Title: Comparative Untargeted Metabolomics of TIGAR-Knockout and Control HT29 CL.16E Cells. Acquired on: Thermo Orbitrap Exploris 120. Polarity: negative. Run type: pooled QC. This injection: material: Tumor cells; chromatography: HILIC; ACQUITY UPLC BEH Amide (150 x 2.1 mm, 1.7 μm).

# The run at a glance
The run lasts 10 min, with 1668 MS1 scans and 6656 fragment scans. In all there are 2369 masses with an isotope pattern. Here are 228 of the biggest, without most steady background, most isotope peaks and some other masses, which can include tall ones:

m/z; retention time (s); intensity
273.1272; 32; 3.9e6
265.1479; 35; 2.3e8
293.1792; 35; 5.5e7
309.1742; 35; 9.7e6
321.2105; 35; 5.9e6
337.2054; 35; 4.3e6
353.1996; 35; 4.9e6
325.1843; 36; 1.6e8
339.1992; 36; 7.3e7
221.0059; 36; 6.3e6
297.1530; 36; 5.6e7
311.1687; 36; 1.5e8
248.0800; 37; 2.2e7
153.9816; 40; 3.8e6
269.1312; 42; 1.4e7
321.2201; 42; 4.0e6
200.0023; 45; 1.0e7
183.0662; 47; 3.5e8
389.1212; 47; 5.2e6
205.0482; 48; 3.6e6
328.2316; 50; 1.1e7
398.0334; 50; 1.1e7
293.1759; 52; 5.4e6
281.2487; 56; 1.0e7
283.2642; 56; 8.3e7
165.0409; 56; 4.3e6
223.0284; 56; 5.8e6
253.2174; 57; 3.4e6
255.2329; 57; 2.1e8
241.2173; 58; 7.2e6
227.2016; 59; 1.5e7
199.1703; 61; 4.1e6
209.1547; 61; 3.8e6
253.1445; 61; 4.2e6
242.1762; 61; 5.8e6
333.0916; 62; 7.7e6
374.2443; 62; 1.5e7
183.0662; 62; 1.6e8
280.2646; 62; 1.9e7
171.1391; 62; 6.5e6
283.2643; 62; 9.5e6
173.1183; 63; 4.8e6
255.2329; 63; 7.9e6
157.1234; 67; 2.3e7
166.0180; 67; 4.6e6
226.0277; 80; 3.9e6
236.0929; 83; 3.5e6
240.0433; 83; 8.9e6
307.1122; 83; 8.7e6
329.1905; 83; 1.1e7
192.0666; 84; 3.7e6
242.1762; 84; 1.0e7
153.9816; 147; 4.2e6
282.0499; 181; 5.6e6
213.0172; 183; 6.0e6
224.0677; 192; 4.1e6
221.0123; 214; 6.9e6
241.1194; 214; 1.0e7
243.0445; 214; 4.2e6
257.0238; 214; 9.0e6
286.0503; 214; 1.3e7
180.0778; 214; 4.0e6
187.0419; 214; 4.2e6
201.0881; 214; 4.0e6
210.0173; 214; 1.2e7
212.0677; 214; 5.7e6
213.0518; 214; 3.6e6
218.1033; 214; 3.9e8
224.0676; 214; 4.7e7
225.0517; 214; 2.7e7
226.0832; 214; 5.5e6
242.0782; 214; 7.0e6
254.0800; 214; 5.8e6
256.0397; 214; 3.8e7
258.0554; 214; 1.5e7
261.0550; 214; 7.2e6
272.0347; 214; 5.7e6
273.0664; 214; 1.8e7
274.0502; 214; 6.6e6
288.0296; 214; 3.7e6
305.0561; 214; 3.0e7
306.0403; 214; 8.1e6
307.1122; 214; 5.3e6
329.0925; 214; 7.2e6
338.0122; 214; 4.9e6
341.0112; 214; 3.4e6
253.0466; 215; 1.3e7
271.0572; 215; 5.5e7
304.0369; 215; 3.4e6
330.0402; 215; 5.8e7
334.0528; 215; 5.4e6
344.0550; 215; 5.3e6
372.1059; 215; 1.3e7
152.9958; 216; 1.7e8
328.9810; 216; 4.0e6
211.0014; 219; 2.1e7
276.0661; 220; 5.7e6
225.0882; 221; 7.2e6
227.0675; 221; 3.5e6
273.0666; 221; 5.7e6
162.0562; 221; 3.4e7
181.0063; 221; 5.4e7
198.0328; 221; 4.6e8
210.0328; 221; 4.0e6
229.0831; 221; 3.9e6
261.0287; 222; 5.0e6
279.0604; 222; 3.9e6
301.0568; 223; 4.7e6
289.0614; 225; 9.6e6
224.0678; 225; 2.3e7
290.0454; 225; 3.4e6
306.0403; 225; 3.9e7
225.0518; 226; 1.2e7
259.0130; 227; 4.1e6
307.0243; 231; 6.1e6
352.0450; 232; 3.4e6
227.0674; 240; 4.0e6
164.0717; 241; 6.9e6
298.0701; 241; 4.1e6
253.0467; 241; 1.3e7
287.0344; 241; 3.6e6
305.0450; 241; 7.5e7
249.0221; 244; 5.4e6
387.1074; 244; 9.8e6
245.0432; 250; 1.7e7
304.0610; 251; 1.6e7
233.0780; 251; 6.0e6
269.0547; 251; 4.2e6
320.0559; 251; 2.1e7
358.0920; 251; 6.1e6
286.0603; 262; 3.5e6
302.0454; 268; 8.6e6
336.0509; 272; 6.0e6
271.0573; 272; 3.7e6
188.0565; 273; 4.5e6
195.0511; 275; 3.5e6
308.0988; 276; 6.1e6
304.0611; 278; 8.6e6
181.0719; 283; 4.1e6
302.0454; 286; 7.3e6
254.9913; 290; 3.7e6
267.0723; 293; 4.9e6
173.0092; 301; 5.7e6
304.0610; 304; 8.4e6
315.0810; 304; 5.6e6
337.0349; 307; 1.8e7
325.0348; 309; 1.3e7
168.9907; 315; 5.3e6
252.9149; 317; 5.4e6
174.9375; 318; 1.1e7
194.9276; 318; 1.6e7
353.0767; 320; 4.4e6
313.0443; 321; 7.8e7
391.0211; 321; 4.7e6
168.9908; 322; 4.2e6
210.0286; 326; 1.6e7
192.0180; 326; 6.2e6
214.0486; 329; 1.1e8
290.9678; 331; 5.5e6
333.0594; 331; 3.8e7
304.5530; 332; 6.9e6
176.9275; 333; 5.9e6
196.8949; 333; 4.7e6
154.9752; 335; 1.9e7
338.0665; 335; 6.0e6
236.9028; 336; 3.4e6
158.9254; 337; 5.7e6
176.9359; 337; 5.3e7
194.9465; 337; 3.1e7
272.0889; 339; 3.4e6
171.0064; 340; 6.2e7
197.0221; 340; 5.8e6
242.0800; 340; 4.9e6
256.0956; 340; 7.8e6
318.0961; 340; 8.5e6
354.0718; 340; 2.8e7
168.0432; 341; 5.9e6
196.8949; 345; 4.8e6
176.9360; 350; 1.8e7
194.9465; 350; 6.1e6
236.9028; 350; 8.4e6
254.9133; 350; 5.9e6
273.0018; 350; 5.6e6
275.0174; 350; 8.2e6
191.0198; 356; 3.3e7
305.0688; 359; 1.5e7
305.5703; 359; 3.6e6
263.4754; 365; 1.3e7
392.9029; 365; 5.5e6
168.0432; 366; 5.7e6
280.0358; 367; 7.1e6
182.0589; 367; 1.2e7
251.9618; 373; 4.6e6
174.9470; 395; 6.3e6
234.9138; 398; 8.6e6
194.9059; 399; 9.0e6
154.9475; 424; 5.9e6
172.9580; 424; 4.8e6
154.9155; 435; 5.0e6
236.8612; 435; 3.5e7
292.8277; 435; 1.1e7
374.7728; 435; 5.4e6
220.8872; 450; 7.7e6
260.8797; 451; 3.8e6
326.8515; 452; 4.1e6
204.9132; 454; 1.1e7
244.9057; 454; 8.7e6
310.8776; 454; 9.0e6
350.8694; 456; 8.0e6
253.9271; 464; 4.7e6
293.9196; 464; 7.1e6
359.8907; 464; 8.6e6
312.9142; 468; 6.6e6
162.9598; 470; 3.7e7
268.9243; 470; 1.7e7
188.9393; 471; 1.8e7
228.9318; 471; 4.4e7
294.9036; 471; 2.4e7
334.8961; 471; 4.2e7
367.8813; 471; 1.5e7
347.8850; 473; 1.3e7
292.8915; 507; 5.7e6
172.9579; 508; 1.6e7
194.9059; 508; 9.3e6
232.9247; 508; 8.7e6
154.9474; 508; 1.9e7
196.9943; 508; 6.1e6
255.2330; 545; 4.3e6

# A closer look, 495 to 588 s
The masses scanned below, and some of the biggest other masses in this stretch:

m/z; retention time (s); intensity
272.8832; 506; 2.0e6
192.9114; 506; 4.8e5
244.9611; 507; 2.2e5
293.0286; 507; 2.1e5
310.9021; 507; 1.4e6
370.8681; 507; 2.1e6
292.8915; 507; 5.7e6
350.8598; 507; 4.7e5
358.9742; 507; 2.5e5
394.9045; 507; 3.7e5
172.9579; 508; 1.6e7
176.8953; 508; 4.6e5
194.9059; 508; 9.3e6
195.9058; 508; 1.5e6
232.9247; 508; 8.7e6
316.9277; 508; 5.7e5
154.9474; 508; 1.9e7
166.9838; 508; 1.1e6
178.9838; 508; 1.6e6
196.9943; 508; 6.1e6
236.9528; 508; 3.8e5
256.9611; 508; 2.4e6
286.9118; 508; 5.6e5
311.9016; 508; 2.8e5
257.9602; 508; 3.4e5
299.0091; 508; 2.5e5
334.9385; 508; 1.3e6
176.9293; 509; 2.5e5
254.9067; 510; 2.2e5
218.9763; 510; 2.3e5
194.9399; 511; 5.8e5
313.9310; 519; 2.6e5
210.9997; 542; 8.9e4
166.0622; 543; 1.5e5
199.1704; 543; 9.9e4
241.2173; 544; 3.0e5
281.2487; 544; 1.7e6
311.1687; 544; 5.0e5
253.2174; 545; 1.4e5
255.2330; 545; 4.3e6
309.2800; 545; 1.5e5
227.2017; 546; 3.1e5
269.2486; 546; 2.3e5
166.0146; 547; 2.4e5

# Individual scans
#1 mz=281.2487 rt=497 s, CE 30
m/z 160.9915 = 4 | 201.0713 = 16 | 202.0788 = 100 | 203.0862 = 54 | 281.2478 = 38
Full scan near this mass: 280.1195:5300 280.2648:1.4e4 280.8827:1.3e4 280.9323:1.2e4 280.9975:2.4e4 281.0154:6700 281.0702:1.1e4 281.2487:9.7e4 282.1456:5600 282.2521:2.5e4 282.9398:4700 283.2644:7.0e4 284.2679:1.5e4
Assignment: The ion is C18H33O2-. Much of the strong signal is not assigned to this ion.

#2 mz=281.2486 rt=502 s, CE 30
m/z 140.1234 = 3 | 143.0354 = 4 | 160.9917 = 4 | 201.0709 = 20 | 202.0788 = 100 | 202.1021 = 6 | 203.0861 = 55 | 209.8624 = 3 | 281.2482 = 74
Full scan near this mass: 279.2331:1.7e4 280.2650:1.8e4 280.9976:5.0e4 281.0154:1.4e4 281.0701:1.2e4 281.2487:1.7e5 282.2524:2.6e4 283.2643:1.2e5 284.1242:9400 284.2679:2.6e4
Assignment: The ion is C18H33O2-. Much of the strong signal is not assigned to this ion.

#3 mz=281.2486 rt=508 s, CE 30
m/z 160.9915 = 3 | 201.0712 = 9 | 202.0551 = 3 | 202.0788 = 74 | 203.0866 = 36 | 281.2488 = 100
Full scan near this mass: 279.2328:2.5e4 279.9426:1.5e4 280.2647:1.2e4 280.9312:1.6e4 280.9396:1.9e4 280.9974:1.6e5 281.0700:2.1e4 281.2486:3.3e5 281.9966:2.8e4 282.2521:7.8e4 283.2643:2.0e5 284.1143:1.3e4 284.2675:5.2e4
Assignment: Ion formula probably C18H33O2-.

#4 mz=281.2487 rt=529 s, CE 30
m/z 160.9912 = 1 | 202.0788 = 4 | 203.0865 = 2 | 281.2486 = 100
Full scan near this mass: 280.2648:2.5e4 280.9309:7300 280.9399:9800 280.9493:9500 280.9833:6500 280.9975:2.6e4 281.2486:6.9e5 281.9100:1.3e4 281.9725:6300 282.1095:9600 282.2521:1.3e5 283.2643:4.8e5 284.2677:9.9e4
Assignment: Ion formula probably C18H33O2-.

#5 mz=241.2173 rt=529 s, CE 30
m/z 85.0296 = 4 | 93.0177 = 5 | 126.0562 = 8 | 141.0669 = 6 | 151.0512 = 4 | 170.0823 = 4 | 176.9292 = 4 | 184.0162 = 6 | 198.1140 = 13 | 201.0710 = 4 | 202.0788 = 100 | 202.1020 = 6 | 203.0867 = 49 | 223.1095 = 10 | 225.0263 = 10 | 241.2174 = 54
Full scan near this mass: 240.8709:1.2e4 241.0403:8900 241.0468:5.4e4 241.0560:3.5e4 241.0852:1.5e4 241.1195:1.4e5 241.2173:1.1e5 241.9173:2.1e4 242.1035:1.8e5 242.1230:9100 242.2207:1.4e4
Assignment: Ion formula probably C15H29O2-. Much of the strong signal is not assigned to this ion. The spectrum may be mixed.

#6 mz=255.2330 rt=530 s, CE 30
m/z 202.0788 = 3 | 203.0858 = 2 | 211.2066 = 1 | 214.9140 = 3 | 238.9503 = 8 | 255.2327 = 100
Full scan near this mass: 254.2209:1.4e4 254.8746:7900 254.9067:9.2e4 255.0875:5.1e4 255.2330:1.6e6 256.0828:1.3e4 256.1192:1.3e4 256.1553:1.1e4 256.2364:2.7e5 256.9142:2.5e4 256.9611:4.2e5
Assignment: Ion formula probably C16H31O2-.

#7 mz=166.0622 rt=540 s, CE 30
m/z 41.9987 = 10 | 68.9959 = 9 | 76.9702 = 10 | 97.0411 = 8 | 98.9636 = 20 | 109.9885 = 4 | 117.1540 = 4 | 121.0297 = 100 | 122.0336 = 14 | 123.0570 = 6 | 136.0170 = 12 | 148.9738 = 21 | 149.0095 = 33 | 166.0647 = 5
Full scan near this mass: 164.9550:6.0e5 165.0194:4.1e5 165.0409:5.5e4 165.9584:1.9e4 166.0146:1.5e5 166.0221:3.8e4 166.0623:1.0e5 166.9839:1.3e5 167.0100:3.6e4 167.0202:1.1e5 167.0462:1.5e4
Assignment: The ion is C7H8N3O2-. The spectrum may be mixed.

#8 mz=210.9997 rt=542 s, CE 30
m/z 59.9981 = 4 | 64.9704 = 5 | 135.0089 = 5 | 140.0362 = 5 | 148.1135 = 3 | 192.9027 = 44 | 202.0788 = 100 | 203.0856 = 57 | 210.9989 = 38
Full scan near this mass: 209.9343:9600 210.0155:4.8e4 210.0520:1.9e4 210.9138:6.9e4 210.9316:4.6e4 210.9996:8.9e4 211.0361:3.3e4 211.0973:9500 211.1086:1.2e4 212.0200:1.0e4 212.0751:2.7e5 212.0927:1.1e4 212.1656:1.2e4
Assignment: C7H3N2O6-; most likely C7H4N2O6 as [M-H]-. No structure assigned. Much of the strong signal is not assigned to this ion. The spectrum may be mixed.

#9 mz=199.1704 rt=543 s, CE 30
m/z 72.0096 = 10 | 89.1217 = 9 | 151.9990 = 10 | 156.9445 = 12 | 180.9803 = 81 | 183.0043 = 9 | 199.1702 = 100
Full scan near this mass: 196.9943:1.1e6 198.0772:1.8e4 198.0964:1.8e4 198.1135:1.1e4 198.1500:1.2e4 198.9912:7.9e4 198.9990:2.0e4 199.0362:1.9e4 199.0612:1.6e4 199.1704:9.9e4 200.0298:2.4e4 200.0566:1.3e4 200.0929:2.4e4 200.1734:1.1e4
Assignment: Ion formula probably C12H23O2-. The spectrum may be mixed.

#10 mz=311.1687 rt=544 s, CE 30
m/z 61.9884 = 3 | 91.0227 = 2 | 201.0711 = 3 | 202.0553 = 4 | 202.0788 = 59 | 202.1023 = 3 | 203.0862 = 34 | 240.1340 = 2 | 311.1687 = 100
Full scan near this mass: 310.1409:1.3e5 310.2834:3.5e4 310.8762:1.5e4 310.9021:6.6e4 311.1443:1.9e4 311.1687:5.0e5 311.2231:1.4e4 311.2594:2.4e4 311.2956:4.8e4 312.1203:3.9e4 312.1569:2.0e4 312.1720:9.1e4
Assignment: Ion formula probably C17H27O3S-.

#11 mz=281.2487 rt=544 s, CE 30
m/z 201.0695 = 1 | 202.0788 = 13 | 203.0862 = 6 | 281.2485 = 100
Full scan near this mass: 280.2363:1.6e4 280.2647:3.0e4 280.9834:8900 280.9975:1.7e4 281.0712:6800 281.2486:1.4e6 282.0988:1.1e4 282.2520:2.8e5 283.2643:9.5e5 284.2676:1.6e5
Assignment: The ion is C18H33O2-.

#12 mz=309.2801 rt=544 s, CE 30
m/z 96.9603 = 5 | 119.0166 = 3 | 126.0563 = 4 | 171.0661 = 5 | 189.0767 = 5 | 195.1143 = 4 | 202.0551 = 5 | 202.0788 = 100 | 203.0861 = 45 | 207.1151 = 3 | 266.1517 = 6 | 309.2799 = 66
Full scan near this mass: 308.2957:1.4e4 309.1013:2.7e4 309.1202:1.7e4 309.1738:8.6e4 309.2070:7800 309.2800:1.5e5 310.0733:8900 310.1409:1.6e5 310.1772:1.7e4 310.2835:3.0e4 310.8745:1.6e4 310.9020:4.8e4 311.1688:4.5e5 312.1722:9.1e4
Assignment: C20H37O2-; most likely C20H38O2 as [M-H]-. No structure assigned. Much of the strong signal is not assigned to this ion.

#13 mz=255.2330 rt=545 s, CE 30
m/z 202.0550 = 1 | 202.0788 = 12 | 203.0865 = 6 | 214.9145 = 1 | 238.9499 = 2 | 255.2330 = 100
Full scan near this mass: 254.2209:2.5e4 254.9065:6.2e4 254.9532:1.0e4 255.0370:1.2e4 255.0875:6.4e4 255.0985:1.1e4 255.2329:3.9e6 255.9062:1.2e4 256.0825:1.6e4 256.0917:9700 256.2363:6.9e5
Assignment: C16H31O2-; most likely C16H32O2 as [M-H]-. No structure assigned.

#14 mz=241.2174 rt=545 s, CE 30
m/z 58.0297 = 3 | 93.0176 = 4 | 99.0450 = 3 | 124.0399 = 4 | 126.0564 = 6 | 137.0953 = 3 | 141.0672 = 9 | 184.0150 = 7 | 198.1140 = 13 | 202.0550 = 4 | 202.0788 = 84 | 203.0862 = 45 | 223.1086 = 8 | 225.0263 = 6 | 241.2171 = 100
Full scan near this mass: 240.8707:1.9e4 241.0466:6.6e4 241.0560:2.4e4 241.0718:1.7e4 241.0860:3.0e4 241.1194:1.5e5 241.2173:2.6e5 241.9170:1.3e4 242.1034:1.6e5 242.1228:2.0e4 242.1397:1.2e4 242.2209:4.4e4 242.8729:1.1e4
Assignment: Ion formula probably C15H29O2-. Much of the strong signal is not assigned to this ion. The spectrum may be mixed.

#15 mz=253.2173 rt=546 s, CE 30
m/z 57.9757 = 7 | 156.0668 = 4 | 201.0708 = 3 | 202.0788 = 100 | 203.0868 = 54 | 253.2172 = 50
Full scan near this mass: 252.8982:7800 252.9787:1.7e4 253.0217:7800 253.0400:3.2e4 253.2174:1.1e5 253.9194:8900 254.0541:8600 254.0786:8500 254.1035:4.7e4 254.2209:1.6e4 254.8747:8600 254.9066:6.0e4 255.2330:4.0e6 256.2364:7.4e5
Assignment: C16H29O2-; most likely C16H30O2 as [M-H]-. No structure assigned. Much of the strong signal is not assigned to this ion.

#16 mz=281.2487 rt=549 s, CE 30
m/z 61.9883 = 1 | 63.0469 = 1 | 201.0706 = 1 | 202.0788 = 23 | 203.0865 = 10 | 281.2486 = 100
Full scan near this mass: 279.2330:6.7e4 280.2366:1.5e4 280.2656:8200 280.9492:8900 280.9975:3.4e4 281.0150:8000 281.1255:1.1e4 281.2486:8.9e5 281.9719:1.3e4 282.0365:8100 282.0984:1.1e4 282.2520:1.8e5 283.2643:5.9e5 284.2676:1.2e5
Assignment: The ion is C18H33O2-.

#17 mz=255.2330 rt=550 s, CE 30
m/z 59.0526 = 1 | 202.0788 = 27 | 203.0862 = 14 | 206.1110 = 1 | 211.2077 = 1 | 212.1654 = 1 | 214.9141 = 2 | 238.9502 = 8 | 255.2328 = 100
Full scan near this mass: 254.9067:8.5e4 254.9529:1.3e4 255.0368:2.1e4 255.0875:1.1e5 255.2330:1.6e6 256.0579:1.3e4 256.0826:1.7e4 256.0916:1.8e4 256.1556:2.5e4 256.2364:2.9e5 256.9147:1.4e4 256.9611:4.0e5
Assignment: C16H31O2-; most likely C16H32O2 as [M-H]-. No structure assigned.

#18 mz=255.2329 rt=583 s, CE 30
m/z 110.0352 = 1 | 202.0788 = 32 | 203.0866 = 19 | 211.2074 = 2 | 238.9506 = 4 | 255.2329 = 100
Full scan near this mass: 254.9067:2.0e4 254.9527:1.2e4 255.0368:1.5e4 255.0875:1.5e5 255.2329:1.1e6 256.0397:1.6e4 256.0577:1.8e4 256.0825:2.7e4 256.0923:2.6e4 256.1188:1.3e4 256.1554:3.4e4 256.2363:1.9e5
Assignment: C16H31O2-; most likely C16H32O2 as [M-H]-. No structure assigned.

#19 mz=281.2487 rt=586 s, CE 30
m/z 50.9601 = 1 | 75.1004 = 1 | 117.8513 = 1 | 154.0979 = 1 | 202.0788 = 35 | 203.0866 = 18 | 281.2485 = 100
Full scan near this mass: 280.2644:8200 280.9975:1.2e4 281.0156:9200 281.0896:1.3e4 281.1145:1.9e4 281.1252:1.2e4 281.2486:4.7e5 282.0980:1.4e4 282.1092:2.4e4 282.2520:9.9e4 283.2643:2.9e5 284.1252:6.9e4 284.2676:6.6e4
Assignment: Ion formula probably C18H33O2-.

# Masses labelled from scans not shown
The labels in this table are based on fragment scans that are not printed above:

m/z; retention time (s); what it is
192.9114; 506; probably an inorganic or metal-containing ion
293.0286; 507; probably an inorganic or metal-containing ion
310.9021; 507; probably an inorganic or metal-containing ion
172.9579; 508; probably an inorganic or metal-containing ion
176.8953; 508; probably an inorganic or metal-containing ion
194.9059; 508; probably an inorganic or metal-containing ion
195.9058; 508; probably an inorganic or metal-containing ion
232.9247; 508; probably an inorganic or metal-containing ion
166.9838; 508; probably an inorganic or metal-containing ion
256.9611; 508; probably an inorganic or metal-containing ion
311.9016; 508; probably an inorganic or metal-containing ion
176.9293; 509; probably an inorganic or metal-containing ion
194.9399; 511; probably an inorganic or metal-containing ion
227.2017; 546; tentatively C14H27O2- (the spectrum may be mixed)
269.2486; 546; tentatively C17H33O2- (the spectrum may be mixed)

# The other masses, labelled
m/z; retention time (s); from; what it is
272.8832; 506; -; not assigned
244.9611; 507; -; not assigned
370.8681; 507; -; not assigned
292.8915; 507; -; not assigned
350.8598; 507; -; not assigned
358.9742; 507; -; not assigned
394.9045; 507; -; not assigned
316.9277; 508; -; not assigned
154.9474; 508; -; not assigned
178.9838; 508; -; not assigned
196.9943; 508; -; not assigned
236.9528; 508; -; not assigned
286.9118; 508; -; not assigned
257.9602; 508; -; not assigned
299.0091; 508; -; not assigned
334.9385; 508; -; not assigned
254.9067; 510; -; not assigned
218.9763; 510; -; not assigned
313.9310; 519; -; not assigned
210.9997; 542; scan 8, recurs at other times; probably C7H4N2O6 [M-H]- (the spectrum may be mixed) (perhaps background, or a peak's tail)
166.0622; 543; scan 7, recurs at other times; probably C7H8N3O2- (the spectrum may be mixed) (perhaps background, or a peak's tail)
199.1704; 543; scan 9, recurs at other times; tentatively C12H23O2- (the spectrum may be mixed) (perhaps background, or a peak's tail)
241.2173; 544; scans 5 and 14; tentatively C15H29O2- (the spectrum may be mixed)
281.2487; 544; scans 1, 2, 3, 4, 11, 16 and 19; probably C18H33O2- (the spectrum may be mixed)
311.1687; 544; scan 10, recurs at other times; tentatively C17H27O3S- (perhaps background, or a peak's tail)
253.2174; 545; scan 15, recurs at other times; probably C16H30O2 [M-H]- (the spectrum may be mixed) (perhaps background, or a peak's tail)
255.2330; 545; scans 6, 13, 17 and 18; probably C16H32O2 [M-H]-
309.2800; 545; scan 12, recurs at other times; probably C20H38O2 [M-H]- (the spectrum may be mixed) (perhaps background, or a peak's tail)
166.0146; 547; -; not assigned